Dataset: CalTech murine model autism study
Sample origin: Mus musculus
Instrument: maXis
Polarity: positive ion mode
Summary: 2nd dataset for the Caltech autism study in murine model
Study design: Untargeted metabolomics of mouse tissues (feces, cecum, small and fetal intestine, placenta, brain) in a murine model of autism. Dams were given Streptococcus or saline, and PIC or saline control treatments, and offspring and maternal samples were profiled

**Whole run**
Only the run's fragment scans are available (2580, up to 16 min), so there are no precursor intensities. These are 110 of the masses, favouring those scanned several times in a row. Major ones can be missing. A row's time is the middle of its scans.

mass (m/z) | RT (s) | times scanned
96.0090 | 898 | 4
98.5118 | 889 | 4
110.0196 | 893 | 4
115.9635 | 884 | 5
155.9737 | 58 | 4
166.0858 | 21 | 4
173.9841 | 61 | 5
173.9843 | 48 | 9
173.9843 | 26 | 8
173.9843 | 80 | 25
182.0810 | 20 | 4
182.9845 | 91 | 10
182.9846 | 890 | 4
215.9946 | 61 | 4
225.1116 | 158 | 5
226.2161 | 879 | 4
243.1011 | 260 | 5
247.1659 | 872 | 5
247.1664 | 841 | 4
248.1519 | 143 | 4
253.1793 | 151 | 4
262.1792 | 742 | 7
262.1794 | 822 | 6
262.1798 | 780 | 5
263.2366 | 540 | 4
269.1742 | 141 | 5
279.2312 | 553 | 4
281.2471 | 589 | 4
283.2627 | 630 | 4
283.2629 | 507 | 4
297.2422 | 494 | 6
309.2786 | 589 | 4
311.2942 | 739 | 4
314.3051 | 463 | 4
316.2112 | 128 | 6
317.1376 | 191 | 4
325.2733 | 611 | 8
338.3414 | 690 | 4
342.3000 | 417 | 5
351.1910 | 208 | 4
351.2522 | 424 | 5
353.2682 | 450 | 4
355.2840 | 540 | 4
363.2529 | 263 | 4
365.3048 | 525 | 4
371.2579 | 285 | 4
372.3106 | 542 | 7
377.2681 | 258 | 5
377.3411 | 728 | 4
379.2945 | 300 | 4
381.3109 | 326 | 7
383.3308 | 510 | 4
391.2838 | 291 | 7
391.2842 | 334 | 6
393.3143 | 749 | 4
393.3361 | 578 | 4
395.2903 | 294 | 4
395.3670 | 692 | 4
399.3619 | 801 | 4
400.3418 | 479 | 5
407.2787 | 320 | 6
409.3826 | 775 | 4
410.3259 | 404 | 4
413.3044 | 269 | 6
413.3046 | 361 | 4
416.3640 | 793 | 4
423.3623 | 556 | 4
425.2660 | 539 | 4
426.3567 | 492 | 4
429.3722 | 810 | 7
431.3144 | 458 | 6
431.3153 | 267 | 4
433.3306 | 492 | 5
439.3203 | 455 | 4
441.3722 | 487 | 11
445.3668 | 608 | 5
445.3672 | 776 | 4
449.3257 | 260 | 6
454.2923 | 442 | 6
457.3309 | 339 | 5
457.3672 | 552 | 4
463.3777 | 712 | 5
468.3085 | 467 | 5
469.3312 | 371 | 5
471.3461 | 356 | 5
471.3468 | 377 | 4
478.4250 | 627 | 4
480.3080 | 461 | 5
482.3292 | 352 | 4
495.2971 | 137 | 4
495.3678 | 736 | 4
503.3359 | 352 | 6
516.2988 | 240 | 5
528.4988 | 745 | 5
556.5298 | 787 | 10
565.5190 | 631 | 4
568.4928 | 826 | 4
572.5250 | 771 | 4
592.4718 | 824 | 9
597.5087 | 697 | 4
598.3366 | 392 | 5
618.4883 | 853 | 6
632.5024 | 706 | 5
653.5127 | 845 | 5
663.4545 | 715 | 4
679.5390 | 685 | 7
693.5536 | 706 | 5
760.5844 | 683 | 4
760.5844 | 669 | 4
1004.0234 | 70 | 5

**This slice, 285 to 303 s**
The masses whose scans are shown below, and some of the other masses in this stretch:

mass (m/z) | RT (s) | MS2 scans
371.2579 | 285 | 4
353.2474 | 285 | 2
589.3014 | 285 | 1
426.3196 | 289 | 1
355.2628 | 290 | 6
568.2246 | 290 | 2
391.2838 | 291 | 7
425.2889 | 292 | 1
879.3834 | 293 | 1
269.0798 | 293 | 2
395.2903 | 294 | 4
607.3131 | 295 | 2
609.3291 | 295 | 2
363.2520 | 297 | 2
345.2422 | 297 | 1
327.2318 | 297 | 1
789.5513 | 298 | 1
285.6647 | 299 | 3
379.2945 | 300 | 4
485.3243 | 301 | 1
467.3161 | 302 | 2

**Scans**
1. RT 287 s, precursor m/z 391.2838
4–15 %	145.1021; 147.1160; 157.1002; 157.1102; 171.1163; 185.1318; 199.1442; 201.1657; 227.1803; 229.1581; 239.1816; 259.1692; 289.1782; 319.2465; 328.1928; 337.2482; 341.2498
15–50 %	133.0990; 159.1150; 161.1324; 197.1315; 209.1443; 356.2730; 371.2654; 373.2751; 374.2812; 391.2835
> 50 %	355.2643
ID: The ion is C24H39O4+.

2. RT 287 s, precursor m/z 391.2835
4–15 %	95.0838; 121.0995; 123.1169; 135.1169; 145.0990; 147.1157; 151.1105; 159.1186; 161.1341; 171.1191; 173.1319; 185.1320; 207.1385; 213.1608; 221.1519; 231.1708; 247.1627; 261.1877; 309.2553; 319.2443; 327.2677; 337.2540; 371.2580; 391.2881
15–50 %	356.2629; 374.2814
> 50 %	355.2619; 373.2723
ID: The ion is C24H39O4+. Confidence 1.00.
Peaks: 123.1169 = C9H15+ | 135.1169 = C10H15+ | 147.1157 = C11H15+ | 151.1105 = C10H15O+ | 173.1319 = C13H17+ | 185.1320 = C14H17+ | 327.2677 = C23H35O+ (loss of CH2O2 + H2O) | 355.2619 = C24H35O2+ (loss of 2 H2O) | 373.2723 = C24H37O3+ (loss of H2O) | 374.2814 = C24H38O3+•
Chance of each structure: 3beta-Hydroxy-11-oxo-5beta-cholan-24-oic Acid, CC(CCC(=O)O)C1CCC2C3CCC4CC(O)CCC4(C)C3C(=O)CC12C as [M+H]+, p=6% | cholic acid, CC(CCC(=O)O)C1CCC2C3C(O)CC4CC(O)CCC4(C)C3CC(O)C12C as [M+H-H2O]+, p=4% | 3a,7k-chenodeoxy-cholic-acid, CC(CCC(=O)O)C1CCC2C3C(=O)CC4CC(O)CCC4(C)C3CCC12C as [M+H]+, p=4% | not listed, p=86%

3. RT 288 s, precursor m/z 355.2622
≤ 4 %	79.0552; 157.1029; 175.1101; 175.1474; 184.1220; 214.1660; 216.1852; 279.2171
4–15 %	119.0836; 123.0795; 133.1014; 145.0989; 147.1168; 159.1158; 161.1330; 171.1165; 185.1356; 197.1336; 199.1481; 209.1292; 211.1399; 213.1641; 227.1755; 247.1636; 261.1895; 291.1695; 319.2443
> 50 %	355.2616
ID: The ion is C24H35O2+.

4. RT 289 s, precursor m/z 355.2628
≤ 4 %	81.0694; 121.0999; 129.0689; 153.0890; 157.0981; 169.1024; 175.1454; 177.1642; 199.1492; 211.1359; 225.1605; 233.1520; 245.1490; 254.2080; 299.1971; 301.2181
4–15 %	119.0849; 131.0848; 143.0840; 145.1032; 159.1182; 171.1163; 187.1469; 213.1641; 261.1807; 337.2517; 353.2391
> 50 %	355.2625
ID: The ion is C24H35O2+. May be an in-source fragment.

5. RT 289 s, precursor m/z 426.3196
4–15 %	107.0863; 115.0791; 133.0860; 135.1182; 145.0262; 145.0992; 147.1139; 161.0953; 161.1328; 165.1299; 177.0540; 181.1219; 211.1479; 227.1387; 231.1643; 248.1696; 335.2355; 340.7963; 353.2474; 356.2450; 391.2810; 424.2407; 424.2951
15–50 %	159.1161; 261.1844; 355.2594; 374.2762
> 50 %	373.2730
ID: Tentative composition C24H44NO5+. Confidence 0.86. Likely class: Steroids and steroid derivatives.
Peaks: 159.1161 = C12H15+ | 161.0953 = C11H13O+ | 161.1328 = C12H17+ | 177.0540 = C10H9O3+ | 181.1219 = C11H17O2+ | 211.1479 = C16H19+ | 373.2730 = C24H37O3+ (loss of 2 H2O + NH3)
Chance of each structure for C24H40O5 [M+NH4]+: Muricholic acid, CC(CCC(=O)O)C1CCC2C3C(O)C(O)C4CC(O)CCC4(C)C3CCC12C, p=9% | cholic acid, CC(CCC(=O)O)C1CCC2C3C(O)CC4CC(O)CCC4(C)C3CC(O)C12C, p=5% | not listed, p=86%

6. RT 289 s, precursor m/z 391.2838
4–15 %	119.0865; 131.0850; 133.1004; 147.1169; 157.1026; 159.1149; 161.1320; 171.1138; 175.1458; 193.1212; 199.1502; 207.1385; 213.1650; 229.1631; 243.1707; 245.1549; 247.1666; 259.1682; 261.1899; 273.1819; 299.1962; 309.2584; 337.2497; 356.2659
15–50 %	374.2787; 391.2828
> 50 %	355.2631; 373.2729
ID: The ion is C24H39O4+. Confidence 1.00.
Peaks: 131.0850 = C10H11+ | 133.1004 = C10H13+ | 147.1169 = C11H15+ | 161.1320 = C12H17+ | 193.1212 = C12H17O2+ (loss of C12H22O2) | 259.1682 = C17H23O2+ (loss of C7H16O2) | 355.2631 = C24H35O2+ (loss of 2 H2O) | 373.2729 = C24H37O3+ (loss of H2O) | 391.2828 = C24H39O4+ precursor
Chance of each structure: 3beta-Hydroxy-11-oxo-5beta-cholan-24-oic Acid, CC(CCC(=O)O)C1CCC2C3CCC4CC(O)CCC4(C)C3C(=O)CC12C as [M+H]+, p=6% | cholic acid, CC(CCC(=O)O)C1CCC2C3C(O)CC4CC(O)CCC4(C)C3CC(O)C12C as [M+H-H2O]+, p=4% | 3a,7k-chenodeoxy-cholic-acid, CC(CCC(=O)O)C1CCC2C3C(=O)CC4CC(O)CCC4(C)C3CCC12C as [M+H]+, p=4% | not listed, p=86%

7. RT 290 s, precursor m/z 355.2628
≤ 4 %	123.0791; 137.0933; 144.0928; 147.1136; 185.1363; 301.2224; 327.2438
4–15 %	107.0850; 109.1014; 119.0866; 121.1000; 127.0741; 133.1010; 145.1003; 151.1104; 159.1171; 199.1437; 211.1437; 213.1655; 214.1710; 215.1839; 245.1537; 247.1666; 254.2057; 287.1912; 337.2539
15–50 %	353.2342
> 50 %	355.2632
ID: The ion is C24H35O2+. May be an in-source fragment.

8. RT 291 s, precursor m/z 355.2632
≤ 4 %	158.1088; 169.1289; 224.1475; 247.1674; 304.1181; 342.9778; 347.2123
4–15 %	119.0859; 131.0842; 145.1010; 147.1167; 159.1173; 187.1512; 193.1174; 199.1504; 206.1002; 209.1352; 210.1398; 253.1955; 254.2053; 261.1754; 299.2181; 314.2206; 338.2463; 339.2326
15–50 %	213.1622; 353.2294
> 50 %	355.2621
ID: Tentative composition C24H35O2+. May be an in-source fragment.

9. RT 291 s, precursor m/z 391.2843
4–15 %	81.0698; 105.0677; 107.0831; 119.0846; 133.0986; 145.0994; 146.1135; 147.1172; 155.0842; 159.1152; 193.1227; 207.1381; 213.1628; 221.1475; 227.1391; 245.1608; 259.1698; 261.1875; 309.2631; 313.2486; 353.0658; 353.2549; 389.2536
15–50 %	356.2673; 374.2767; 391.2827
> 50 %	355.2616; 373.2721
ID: The ion is C24H39O4+. A better scan would help confirm this. Confidence 0.98.
Peaks: 81.0698 = C6H9+ | 119.0846 = C9H11+ | 147.1172 = C11H15+ | 155.0842 = C12H11+ | 193.1227 = C12H17O2+ (loss of C12H22O2) | 207.1381 = C13H19O2+ (loss of C11H20O2) | 213.1628 = C16H21+ (loss of C8H18O4) | 355.2616 = C24H35O2+ (loss of 2 H2O) | 373.2721 = C24H37O3+ (loss of H2O) | 391.2827 = C24H39O4+ precursor

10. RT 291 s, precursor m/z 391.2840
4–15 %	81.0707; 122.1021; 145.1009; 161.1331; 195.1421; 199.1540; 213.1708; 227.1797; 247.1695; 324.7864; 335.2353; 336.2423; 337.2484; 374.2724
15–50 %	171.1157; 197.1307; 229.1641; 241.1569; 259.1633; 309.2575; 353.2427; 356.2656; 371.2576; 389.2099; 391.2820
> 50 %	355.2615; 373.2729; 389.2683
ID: The ion is C24H39O4+.

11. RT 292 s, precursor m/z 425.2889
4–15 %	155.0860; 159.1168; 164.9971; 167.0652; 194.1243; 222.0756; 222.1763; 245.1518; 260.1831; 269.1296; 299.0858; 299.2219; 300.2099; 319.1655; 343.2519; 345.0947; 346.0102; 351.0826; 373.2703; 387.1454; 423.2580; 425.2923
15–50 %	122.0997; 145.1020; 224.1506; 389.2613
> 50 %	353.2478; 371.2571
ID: Likely formula C24H40O6 ([M+H]+, ion C24H41O6+).

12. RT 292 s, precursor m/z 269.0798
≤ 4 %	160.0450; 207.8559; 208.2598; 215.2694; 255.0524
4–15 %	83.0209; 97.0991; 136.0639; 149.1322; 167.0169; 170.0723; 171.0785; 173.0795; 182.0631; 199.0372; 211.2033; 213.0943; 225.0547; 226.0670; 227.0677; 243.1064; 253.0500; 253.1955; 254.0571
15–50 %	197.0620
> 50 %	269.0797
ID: Tentative composition C16H13O4+.

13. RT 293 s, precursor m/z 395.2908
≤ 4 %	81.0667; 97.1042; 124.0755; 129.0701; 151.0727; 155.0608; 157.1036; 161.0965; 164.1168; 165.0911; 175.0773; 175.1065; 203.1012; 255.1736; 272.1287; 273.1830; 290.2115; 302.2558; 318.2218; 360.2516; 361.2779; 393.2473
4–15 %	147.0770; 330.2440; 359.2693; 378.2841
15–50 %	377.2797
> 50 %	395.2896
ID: The ion is C22H39N2O4+. A better scan would help confirm this. Confidence 0.95.
Peaks: 124.0755 = C7H10NO+ | 129.0701 = C10H9+ | 147.0770 = C5H11N2O3+ | 155.0608 = C10H7N2+ | 161.0965 = C11H13O+ | 165.0911 = C10H13O2+ | 175.1065 = C7H15N2O3+ | 203.1012 = C8H15N2O4+ (loss of C14H24) | 290.2115 = C18H28NO2+ (loss of C4H11NO2) | 359.2693 = C22H35N2O2+ (loss of 2 H2O) | 360.2516 = C22H34NO3+ (loss of H2O + NH3) | 377.2797 = C22H37N2O3+ (loss of H2O) | 395.2896 = C22H39N2O4+ precursor

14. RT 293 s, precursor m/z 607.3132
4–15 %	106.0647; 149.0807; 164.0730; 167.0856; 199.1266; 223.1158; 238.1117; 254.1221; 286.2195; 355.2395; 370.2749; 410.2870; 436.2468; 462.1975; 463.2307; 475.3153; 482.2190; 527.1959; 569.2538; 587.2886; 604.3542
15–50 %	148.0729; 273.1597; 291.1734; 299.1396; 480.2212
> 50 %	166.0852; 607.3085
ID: Tentative composition C33H43N4O7+. A better scan would help confirm this. Confidence 0.74.
Peaks: 106.0647 = C7H8N+ | 149.0807 = C6H13O4+ | 166.0852 = C9H12NO2+ | 254.1221 = C9H20NO7+ | 273.1597 = C16H21N2O2+ | 291.1734 = C21H23O+ | 436.2468 = C27H34NO4+ (loss of C6H9N3O3) | 482.2190 = C30H30N2O4+• | 607.3085 = C33H43N4O7+ precursor

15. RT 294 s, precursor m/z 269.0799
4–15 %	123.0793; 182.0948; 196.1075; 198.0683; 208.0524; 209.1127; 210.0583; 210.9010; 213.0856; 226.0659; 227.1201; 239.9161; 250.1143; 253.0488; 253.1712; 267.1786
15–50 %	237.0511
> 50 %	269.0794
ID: The ion is C16H13O4+. A better scan would help confirm this.

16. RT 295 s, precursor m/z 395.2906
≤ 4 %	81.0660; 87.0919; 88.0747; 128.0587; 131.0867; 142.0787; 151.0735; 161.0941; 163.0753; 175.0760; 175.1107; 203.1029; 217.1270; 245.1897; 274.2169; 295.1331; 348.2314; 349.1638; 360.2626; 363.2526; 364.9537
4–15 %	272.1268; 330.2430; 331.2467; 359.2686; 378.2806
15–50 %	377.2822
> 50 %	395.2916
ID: The ion is C22H39N2O4+. A better scan would help confirm this.

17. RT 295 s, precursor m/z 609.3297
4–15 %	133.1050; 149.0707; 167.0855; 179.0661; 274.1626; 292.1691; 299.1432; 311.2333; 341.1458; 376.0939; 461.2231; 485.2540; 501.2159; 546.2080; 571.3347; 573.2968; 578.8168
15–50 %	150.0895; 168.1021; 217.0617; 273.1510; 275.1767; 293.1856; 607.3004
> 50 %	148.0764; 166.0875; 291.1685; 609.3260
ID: Likely formula C33H44N4O7 ([M+H]+, ion C33H45N4O7+). A better scan would help confirm this. Confidence 0.71.
Peaks: 149.0707 = C8H9N2O+ | 150.0895 = C7H10N4+• | 167.0855 = C13H11+ | 168.1021 = C9H14NO2+ | 179.0661 = C5H11N2O5+ | 273.1510 = C20H19N+• | 291.1685 = C16H23N2O3+ | 293.1856 = C16H25N2O3+ | 299.1432 = C22H19O+ | 609.3260 = C33H45N4O7+ precursor

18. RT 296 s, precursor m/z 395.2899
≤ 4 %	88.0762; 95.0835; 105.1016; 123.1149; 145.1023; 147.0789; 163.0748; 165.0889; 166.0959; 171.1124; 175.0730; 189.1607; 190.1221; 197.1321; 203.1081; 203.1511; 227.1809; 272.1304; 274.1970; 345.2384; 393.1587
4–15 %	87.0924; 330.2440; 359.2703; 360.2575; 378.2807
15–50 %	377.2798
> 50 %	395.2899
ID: The ion is C22H39N2O4+. A better scan would help confirm this. Confidence 0.95.
Peaks: 88.0762 = C4H10NO+ | 105.1016 = C4H13N2O+ | 163.0748 = C10H11O2+ | 190.1221 = C12H16NO+ | 377.2798 = C22H37N2O3+ (loss of H2O) | 395.2899 = C22H39N2O4+ precursor

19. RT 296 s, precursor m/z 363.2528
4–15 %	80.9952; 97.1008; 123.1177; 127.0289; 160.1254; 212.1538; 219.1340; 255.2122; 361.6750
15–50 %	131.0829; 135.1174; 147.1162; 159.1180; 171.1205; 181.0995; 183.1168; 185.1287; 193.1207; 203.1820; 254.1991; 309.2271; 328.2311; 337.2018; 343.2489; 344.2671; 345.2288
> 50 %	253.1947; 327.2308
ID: Likely formula C22H34O4 ([M+H]+, ion C22H35O4+). Some main peaks are unassigned, so the spectrum may be mixed.

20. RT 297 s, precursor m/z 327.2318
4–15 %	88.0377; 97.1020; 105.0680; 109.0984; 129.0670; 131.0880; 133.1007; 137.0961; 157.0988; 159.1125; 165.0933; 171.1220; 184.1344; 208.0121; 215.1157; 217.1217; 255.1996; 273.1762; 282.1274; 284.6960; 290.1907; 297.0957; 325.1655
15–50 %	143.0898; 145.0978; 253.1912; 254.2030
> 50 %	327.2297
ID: Tentative composition C22H31O2+.

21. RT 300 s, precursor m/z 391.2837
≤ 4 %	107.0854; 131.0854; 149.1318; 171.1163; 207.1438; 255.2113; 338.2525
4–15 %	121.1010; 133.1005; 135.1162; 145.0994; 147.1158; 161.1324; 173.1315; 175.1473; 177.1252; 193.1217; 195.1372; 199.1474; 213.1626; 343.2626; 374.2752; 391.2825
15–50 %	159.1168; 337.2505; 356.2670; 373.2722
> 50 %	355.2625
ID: [M+H-H2O]+ of C24H40O5; probably cholic acid, CC(CCC(=O)O)C1CCC2C3C(O)CC4CC(O)CCC4(C)C3CC(O)C12C or a near isomer. Confidence 0.76.
Peaks: 121.1010 = C9H13+ | 133.1005 = C10H13+ | 135.1162 = C10H15+ | 147.1158 = C11H15+ | 159.1168 = C12H15+ | 161.1324 = C12H17+ | 173.1315 = C13H17+ | 175.1473 = C13H19+ | 193.1217 = C12H17O2+ (loss of C12H22O2) | 195.1372 = C12H19O2+ (loss of C12H20O2) | 199.1474 = C15H19+ (loss of C9H20O4) | 213.1626 = C16H21+ (loss of C8H18O4) | 337.2505 = C24H33O+ (loss of 3 H2O) | 343.2626 = C23H35O2+ (loss of CH4O2) | 355.2625 = C24H35O2+ (loss of 2 H2O) | 373.2722 = C24H37O3+ (loss of H2O) | 391.2825 = C24H39O4+ precursor
Chance of each structure: cholic acid, CC(CCC(=O)O)C1CCC2C3C(O)CC4CC(O)CCC4(C)C3CC(O)C12C as [M+H-H2O]+, p=28% | CC(CCC(=O)O)C1CCC2C3CCC4CC(O)CCC4(C)C34OC4CC12C as [M+H]+, p=4% | 3beta-Hydroxy-11-oxo-5beta-cholan-24-oic Acid, CC(CCC(=O)O)C1CCC2C3CCC4CC(O)CCC4(C)C3C(=O)CC12C as [M+H]+, p=4% | CC(CCC(=O)O)C1CCC2C3C(O)CC4CC(O)CCC4(C)C3C(O)CC12C as [M+H-H2O]+, p=4% | 3alpha,12alpha,15alpha-Trihydroxy-5beta-cholan-24-oic Acid, CC(CCC(=O)O)C1CC(O)C2C3CCC4CC(O)CCC4(C)C3CC(O)C12C as [M+H-H2O]+, p=4% | not listed, p=56%

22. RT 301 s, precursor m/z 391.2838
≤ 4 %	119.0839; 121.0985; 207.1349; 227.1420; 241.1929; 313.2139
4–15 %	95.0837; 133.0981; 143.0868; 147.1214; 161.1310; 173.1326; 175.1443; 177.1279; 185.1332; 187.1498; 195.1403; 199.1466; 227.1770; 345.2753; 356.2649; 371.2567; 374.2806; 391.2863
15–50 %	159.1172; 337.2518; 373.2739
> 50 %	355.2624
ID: The ion is C24H39O4+. Confidence 1.00.
Peaks: 159.1172 = C12H15+ | 173.1326 = C13H17+ | 199.1466 = C15H19+ (loss of C9H20O4) | 337.2518 = C24H33O+ (loss of 3 H2O) | 355.2624 = C24H35O2+ (loss of 2 H2O) | 373.2739 = C24H37O3+ (loss of H2O) | 374.2806 = C24H38O3+• | 391.2863 = C24H39O4+ precursor
Chance of each structure: 3beta-Hydroxy-11-oxo-5beta-cholan-24-oic Acid, CC(CCC(=O)O)C1CCC2C3CCC4CC(O)CCC4(C)C3C(=O)CC12C as [M+H]+, p=6% | cholic acid, CC(CCC(=O)O)C1CCC2C3C(O)CC4CC(O)CCC4(C)C3CC(O)C12C as [M+H-H2O]+, p=4% | 3a,7k-chenodeoxy-cholic-acid, CC(CCC(=O)O)C1CCC2C3C(=O)CC4CC(O)CCC4(C)C3CCC12C as [M+H]+, p=4% | not listed, p=86%

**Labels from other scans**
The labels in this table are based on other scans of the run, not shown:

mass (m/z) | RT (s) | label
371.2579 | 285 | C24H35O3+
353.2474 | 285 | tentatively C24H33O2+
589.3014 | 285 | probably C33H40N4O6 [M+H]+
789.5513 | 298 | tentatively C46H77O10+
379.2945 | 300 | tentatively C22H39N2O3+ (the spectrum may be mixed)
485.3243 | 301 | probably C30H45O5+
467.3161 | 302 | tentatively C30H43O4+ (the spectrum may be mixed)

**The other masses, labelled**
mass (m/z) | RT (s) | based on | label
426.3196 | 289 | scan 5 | tentatively C24H44NO5+
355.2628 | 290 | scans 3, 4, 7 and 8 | probably C24H35O2+
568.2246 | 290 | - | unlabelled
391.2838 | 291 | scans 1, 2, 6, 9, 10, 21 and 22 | likely cholic acid or an isomer, C24H40O5 [M+H-H2O]+
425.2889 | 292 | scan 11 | probably C24H40O6 [M+H]+
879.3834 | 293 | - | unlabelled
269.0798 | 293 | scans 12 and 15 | tentatively C16H13O4+
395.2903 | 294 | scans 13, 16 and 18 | probably C22H39N2O4+
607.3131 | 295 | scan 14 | tentatively C33H43N4O7+
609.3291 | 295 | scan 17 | probably C33H44N4O7 [M+H]+
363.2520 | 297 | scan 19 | probably C22H34O4 [M+H]+ (the spectrum may be mixed)
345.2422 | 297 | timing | probably [M+H-H2O]+ of the molecule that gives 363.2520 (C22H34O4)
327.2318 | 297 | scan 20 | tentatively C22H31O2+
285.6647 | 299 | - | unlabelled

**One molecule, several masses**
- At 297 s, 2 masses probably come from one molecule, C22H34O4: 363.2520 [M+H]+ and 345.2422 [M+H-H2O]+.